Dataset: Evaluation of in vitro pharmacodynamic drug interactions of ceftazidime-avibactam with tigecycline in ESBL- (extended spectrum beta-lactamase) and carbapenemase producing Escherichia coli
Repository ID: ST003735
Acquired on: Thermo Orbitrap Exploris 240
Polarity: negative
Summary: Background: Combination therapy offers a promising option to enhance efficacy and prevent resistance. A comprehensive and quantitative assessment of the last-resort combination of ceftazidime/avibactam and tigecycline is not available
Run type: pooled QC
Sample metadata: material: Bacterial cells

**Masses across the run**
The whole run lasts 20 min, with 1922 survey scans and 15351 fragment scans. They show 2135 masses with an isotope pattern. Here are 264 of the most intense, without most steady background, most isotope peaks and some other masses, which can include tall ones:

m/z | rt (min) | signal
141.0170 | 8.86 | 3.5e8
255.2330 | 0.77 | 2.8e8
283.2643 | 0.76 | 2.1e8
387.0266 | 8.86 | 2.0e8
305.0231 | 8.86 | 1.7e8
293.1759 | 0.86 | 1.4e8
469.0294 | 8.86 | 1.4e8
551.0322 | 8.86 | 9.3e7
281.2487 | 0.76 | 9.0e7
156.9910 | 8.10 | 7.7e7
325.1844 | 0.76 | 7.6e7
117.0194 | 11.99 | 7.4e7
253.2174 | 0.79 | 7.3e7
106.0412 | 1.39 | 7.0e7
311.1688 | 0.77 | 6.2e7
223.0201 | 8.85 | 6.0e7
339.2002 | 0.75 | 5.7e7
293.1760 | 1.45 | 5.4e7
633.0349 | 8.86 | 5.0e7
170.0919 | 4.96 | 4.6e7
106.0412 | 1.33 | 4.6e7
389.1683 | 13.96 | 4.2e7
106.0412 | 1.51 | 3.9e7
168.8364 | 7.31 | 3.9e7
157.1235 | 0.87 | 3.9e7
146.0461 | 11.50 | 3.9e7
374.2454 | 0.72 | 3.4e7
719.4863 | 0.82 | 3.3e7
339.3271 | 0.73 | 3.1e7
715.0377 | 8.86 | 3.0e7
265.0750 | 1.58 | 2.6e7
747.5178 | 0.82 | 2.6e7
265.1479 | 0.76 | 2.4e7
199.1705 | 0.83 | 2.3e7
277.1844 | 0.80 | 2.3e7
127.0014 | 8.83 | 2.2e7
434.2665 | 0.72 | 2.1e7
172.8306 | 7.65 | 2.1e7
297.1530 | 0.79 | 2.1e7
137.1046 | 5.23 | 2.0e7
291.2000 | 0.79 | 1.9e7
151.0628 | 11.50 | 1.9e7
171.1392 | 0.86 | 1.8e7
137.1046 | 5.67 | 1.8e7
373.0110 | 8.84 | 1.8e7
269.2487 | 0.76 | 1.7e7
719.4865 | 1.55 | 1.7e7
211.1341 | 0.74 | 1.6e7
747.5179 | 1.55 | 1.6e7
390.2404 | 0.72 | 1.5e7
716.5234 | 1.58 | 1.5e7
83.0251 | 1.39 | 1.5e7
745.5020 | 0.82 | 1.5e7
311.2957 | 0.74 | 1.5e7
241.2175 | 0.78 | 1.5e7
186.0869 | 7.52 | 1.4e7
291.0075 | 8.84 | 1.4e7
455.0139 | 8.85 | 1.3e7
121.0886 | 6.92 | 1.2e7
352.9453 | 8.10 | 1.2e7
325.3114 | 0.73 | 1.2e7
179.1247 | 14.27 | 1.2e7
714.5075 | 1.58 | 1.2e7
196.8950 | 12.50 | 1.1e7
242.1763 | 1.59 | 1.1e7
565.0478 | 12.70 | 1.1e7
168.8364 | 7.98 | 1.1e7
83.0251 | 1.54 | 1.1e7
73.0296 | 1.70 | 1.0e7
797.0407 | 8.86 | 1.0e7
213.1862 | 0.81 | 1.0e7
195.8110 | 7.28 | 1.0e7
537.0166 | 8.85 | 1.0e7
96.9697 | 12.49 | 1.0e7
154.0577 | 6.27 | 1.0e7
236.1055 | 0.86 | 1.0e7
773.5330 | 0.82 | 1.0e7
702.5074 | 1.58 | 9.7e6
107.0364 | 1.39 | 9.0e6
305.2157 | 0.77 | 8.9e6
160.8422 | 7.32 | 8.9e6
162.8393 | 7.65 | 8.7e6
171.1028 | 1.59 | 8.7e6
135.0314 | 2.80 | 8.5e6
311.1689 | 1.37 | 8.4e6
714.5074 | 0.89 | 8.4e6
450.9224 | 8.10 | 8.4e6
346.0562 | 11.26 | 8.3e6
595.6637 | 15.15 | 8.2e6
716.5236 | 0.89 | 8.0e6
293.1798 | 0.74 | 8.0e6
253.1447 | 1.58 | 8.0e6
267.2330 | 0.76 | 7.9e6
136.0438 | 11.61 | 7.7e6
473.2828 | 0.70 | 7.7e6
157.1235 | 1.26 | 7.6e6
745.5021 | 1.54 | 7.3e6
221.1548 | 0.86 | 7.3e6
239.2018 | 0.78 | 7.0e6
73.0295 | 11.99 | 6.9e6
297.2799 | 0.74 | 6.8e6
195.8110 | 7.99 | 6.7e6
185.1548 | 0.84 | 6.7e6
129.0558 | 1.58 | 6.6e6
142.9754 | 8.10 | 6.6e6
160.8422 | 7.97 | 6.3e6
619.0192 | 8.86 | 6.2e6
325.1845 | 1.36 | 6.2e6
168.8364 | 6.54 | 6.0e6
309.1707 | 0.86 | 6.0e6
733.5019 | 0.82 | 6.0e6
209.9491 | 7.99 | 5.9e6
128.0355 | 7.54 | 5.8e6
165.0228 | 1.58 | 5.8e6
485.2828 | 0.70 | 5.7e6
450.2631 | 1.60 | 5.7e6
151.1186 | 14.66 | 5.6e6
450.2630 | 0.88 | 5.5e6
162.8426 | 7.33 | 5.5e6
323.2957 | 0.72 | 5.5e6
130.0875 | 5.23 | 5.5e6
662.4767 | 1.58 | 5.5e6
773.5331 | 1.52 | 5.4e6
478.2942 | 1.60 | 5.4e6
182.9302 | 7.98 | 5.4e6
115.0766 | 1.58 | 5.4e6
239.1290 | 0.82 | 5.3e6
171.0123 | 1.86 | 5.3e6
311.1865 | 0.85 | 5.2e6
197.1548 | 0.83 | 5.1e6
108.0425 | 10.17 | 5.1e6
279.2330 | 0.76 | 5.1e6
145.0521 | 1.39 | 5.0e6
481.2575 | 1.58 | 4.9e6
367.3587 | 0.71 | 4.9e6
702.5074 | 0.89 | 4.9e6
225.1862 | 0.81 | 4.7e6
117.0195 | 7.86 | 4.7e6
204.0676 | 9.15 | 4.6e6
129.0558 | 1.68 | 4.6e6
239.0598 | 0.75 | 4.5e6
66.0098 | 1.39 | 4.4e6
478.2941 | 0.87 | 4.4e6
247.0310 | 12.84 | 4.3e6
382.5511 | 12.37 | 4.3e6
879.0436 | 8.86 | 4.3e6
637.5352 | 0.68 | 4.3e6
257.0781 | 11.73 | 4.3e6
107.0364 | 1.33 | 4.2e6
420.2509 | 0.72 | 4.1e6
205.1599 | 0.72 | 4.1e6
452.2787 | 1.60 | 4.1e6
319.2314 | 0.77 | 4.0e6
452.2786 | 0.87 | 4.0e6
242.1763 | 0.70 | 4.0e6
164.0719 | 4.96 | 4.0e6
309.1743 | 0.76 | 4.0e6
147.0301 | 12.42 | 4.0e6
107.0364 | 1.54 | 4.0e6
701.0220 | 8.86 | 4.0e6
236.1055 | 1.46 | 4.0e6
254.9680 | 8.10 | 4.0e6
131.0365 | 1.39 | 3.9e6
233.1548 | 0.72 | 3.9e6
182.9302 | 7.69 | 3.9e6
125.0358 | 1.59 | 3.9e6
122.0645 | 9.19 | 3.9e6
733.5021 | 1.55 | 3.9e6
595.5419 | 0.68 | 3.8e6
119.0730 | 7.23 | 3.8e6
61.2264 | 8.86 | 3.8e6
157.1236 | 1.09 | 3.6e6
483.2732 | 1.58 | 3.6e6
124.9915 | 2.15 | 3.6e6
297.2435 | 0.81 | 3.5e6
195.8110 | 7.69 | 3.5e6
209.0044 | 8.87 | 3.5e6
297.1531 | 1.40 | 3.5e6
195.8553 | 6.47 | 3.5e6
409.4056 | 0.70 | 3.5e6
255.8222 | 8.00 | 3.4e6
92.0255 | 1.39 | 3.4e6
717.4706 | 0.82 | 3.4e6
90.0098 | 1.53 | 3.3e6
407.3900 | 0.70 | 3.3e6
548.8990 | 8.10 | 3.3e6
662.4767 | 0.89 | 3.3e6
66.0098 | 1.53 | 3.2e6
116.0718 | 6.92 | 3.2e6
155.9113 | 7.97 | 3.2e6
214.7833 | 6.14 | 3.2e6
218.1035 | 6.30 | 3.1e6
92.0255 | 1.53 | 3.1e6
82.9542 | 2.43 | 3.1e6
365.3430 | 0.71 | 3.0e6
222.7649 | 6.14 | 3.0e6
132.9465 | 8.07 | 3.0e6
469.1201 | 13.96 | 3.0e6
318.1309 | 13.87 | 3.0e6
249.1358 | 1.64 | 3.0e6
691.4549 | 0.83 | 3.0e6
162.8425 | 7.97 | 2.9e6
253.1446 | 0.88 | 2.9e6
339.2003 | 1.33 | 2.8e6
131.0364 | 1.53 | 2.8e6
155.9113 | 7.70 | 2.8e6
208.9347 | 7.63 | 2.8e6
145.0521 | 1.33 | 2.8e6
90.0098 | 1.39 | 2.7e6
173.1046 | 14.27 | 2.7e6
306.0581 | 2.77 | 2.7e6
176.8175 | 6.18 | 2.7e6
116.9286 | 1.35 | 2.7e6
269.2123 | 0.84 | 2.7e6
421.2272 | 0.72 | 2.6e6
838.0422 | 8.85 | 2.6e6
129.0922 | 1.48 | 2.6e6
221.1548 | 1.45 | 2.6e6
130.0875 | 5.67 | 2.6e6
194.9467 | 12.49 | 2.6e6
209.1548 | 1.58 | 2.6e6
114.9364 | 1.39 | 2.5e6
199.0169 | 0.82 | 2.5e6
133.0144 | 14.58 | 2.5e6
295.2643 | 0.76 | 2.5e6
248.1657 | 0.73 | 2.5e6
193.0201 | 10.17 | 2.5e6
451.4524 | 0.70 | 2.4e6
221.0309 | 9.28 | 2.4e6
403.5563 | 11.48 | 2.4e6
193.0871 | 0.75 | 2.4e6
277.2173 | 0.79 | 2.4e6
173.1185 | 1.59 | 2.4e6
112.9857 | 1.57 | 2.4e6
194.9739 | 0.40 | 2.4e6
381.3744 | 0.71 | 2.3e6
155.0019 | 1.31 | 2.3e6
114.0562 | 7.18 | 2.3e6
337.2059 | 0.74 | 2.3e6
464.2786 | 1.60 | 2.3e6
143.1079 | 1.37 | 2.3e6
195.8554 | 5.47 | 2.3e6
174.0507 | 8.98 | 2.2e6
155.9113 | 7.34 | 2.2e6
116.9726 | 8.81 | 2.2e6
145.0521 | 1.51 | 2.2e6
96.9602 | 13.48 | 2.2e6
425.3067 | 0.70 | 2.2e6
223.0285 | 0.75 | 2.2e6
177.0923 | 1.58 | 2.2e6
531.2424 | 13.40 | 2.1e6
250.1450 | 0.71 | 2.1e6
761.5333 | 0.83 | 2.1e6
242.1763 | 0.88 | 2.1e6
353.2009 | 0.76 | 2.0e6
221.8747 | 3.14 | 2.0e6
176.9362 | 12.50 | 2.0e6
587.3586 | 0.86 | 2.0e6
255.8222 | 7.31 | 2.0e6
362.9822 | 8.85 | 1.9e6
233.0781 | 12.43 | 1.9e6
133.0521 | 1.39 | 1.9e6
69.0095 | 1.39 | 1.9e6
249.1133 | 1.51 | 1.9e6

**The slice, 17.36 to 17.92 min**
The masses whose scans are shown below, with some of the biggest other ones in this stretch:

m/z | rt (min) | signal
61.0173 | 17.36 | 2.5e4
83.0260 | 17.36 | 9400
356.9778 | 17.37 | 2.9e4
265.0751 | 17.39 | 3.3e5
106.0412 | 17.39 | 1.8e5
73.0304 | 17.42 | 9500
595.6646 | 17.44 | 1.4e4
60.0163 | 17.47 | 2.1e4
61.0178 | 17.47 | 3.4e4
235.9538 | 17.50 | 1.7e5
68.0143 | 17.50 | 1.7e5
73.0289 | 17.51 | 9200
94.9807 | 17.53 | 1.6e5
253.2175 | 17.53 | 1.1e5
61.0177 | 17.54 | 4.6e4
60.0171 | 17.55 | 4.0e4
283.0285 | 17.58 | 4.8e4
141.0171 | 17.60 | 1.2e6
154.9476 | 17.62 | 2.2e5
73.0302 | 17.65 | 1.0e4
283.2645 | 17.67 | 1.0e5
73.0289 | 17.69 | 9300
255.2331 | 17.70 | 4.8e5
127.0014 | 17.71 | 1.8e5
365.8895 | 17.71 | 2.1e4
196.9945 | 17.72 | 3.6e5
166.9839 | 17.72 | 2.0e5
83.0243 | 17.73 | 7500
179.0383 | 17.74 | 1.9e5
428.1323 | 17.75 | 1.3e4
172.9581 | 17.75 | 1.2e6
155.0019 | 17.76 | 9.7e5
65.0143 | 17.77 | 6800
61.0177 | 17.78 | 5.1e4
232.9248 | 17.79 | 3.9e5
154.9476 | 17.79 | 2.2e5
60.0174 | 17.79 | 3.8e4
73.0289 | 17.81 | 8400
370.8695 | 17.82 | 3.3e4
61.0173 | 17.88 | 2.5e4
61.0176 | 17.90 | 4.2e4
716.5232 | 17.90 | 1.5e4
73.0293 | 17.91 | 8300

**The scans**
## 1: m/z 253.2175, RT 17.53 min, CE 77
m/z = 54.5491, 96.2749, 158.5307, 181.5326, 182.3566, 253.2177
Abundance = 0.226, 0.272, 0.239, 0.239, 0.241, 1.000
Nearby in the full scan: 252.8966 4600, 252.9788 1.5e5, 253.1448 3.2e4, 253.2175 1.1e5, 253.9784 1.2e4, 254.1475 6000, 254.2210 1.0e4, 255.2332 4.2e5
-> The ion is C16H29O2-. This scan alone may not settle the call. Some main peaks are unassigned, so the spectrum may be mixed. The spectrum may be mixed.

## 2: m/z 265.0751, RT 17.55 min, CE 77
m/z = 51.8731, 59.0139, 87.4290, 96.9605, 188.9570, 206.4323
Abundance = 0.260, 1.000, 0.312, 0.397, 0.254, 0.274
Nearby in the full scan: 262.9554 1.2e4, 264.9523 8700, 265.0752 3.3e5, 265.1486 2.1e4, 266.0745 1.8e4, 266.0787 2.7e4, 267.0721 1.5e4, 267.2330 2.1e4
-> Best ion formula, uncertain: C10H17O6S-. Estimated probability 0.85.
Peak assignments: 59.0139 C2H3O2-; 96.9605 HO4S- (loss of C10H16O2)

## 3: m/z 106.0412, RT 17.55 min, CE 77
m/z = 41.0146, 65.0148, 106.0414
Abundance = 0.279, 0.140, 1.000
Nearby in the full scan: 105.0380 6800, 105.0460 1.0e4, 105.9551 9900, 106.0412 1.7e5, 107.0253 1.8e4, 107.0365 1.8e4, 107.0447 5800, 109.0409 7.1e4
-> Ion C5H4N3-, likely [M-H]- of C5H5N3; structure open. Estimated probability 0.89.
Structure candidates for C5H5N3 [M-H]-, most likely first: 5-ethynyl-1H-imidazol-2-amine, C#Cc1cnc(N)[nH]1 0.10; CC(CC#N)=NC#N (in silico) 0.04; none of these 0.86
Peak assignments: 65.0148 C3HN2- (loss of C2H3N); 106.0414 precursor

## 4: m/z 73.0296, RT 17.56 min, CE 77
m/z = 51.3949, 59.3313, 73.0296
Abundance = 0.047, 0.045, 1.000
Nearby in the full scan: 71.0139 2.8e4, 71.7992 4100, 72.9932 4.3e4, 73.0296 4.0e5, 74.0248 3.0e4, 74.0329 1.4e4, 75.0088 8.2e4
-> Best ion formula, uncertain: C3H5O2-. This scan alone may not settle the call.

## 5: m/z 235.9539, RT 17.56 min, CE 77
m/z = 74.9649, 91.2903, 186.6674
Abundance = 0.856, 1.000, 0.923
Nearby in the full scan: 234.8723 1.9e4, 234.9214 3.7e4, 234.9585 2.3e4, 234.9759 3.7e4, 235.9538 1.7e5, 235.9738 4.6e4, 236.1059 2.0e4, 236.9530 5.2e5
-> Likely inorganic or metal-containing ion. This scan alone may not settle the call. Estimated probability 0.78.

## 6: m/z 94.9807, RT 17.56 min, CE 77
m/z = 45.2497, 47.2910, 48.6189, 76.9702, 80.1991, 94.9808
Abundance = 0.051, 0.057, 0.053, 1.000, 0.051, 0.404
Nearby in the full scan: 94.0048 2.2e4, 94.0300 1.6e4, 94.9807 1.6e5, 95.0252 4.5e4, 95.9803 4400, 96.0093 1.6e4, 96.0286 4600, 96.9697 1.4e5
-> The ion is CH3O3S-. This scan alone may not settle the call. Estimated probability 0.93.
Structure candidates for CH4O3S [M-H]-, most likely first: C=S(=O)(O)O 0.07; Methanesulfonic acid, CS(=O)(=O)O 0.04; none of these 0.89
Peak assignments: 76.9702 CHO2S- (loss of H2O); 94.9808 precursor

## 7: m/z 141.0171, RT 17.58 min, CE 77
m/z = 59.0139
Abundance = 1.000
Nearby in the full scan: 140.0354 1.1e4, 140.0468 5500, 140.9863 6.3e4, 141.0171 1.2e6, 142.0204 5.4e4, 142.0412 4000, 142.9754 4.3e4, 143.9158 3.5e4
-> Best ion formula, uncertain: C4H6NaO4-. Another ion of the same compound would help confirm this. Estimated probability 0.89.
Peak assignments: 59.0139 C2H3O2- (loss of C2H3NaO2)

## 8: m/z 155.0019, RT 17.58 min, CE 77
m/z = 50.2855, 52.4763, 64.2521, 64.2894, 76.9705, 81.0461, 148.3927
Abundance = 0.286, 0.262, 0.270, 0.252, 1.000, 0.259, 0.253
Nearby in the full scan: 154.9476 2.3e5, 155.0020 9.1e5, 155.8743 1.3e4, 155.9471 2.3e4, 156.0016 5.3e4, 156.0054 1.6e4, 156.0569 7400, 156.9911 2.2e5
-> Best ion formula, uncertain: C3H7O5S-. This scan alone may not settle the call.

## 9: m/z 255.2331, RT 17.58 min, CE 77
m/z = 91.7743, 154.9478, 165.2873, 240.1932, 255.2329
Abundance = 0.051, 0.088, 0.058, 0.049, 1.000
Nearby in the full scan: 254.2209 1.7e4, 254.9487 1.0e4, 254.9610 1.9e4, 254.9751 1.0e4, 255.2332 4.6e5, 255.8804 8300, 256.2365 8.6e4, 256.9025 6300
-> The ion is C16H31O2-. This scan alone may not settle the call.

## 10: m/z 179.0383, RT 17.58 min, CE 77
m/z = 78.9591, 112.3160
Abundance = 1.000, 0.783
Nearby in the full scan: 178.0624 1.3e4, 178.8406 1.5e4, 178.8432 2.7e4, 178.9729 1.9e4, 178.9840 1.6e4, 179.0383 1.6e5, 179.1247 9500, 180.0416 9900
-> Likely inorganic or metal-containing ion. This scan alone may not settle the call. Estimated probability 0.78.

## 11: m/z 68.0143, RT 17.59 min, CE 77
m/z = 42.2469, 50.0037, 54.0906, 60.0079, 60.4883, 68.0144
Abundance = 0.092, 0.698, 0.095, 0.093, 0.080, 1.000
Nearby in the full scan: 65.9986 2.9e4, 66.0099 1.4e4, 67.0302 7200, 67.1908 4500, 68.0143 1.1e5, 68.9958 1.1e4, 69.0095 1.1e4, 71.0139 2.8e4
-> Ion C3H2NO-, likely [M-H]- of C3H3NO; structure open. Estimated probability 0.91.
Peak assignments: 50.0037 C3N- (loss of H2O); 68.0144 precursor

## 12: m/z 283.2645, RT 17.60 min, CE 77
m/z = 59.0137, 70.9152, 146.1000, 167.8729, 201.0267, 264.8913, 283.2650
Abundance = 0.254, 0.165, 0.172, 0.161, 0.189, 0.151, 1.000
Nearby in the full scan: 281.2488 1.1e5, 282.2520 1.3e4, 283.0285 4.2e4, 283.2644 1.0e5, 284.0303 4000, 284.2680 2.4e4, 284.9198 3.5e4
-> Ion C18H35O2-, likely [M-H]- of C18H36O2; structure open.

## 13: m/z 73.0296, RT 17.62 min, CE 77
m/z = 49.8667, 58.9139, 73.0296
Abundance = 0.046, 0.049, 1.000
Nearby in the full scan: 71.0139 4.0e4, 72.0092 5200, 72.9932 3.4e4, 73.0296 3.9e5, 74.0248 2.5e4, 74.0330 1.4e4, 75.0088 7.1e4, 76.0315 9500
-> Best ion formula, uncertain: C3H5O2-. This scan alone may not settle the call.

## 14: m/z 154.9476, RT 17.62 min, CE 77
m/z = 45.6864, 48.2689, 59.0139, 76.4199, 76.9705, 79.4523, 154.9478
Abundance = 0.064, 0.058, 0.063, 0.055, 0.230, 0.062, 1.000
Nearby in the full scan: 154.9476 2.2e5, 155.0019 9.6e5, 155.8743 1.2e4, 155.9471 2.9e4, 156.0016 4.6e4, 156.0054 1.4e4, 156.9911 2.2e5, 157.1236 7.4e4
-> The ion is C2H3O4S2-. This scan alone may not settle the call. Estimated probability 0.92. The spectrum may be mixed.
Peak assignments: 59.0139 C2H3O2- (loss of O2S2); 76.9705 CHO2S- (loss of CH2O2S); 154.9478 precursor

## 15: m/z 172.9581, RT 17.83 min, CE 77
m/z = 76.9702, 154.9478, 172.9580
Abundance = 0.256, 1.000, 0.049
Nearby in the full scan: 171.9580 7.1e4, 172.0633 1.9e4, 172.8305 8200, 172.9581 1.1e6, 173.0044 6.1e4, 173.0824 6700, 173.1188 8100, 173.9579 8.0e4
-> Best ion formula, uncertain: C2H5O5S2-. This scan alone may not settle the call. Estimated probability 0.70.
Peak assignments: 76.9702 CHO2S- (loss of CH4O3S); 154.9478 C2H3O4S2- (loss of H2O); 172.9580 precursor

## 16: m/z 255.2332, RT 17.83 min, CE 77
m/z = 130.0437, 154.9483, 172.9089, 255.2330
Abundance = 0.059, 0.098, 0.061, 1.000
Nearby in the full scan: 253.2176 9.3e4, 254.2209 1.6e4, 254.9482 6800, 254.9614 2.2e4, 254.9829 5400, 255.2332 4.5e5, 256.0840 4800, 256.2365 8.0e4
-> The ion is C16H31O2-.

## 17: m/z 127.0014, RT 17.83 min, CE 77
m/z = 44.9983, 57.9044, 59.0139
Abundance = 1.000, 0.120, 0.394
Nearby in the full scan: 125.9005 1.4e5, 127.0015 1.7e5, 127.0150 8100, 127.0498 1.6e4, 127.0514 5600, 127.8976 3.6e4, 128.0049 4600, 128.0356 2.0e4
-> Reads as salt cluster ion (C3H4O4Na-). This scan alone may not settle the call. Estimated probability 0.95.

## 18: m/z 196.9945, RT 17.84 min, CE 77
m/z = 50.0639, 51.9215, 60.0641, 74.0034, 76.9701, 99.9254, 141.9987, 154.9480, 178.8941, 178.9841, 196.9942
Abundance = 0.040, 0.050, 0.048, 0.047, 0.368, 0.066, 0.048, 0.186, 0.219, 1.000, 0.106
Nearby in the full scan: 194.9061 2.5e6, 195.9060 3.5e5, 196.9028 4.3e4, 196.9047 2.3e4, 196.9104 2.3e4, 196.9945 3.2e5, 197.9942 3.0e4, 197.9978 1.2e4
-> Likely inorganic or metal-containing ion. Estimated probability 0.80.

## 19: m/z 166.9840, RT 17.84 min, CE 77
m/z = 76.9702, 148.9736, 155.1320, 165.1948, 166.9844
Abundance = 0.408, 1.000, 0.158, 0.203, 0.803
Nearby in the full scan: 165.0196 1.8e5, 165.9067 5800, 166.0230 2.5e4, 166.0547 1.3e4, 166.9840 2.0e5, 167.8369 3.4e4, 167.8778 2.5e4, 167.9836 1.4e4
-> Best ion formula, uncertain: C4H7O3S2-. This scan alone may not settle the call. Estimated probability 0.89.
Structure candidates for C4H8O3S2 [M-H]-, most likely first: CSS(=O)(=O)C=CCO (in silico) 0.06; 2,3-bis(sulfanyl)oxolane-2,4-diol, OC1COC(O)(S)C1S 0.04; none of these 0.90
Peak assignments: 76.9702 CHO2S- (loss of C3H6OS); 148.9736 C4H5O2S2- (loss of H2O); 166.9844 precursor

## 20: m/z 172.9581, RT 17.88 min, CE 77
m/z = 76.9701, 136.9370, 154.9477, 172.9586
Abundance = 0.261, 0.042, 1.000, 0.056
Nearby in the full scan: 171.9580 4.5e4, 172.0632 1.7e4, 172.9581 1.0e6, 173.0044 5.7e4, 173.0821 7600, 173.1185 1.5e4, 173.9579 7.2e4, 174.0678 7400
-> Best ion formula, uncertain: C2H5O5S2-. This scan alone may not settle the call. Estimated probability 0.70.
Peak assignments: 76.9701 CHO2S- (loss of CH4O3S); 136.9370 C2HO3S2- (loss of 2 H2O); 154.9477 C2H3O4S2- (loss of H2O); 172.9586 precursor

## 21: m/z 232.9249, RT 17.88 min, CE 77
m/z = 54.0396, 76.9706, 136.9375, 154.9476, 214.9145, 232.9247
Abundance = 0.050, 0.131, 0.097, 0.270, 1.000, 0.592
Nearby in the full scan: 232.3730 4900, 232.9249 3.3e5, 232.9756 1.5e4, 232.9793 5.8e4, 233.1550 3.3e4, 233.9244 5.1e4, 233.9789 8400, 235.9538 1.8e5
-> Likely inorganic or metal-containing ion. Estimated probability 0.80.

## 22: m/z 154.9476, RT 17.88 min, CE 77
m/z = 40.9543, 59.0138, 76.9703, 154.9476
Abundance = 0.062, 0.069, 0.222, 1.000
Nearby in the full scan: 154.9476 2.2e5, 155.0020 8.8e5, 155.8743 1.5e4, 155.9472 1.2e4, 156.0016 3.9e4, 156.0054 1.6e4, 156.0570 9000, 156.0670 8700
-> The ion is C2H3O4S2-. This scan alone may not settle the call. Estimated probability 0.91. The spectrum may be mixed.
Peak assignments: 59.0138 C2H3O2- (loss of O2S2); 76.9703 CHO2S- (loss of CH2O2S); 154.9476 precursor

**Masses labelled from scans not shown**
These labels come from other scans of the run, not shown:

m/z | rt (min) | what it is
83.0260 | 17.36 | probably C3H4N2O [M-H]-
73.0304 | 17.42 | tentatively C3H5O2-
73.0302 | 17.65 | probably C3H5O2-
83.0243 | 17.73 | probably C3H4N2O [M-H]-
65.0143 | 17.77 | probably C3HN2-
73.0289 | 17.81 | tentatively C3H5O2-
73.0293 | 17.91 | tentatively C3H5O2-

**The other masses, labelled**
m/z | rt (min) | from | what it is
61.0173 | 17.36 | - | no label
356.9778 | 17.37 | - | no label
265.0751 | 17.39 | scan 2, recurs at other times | tentatively C10H17O6S- (perhaps background, or a peak's tail)
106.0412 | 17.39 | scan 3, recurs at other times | probably C5H5N3 [M-H]- (perhaps background, or a peak's tail)
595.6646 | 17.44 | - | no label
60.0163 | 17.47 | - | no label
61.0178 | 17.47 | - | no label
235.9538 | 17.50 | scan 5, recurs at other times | probably an inorganic or metal-containing ion (perhaps background, or a peak's tail)
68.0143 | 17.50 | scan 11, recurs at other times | probably C3H3NO [M-H]- (perhaps background, or a peak's tail)
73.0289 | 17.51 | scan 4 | tentatively C3H5O2-
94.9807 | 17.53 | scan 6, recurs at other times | probably CH3O3S- (perhaps background, or a peak's tail)
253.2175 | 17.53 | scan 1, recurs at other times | probably C16H29O2- (the spectrum may be mixed) (perhaps background, or a peak's tail)
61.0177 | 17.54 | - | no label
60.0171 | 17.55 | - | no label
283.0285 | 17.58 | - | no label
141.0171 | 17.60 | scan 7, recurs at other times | tentatively C4H6NaO4- (perhaps background, or a peak's tail)
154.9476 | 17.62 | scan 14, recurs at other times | probably C2H3O4S2- (the spectrum may be mixed) (perhaps background, or a peak's tail)
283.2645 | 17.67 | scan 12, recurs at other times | probably C18H36O2 [M-H]- (perhaps background, or a peak's tail)
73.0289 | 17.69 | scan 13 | tentatively C3H5O2-
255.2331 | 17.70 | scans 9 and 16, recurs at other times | probably C16H31O2- (perhaps background, or a peak's tail)
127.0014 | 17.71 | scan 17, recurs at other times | probably a salt cluster ion (perhaps background, or a peak's tail)
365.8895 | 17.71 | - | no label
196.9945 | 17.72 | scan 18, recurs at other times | probably an inorganic or metal-containing ion (perhaps background, or a peak's tail)
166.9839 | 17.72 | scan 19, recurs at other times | tentatively C4H7O3S2- (perhaps background, or a peak's tail)
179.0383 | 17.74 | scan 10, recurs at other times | probably an inorganic or metal-containing ion (perhaps background, or a peak's tail)
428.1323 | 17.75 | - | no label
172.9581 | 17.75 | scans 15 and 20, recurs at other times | tentatively C2H5O5S2- (perhaps background, or a peak's tail)
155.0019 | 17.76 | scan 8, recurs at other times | tentatively C3H7O5S- (perhaps background, or a peak's tail)
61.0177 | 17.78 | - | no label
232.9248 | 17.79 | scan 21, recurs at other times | probably an inorganic or metal-containing ion (perhaps background, or a peak's tail)
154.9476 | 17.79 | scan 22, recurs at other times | probably C2H3O4S2- (the spectrum may be mixed) (perhaps background, or a peak's tail)
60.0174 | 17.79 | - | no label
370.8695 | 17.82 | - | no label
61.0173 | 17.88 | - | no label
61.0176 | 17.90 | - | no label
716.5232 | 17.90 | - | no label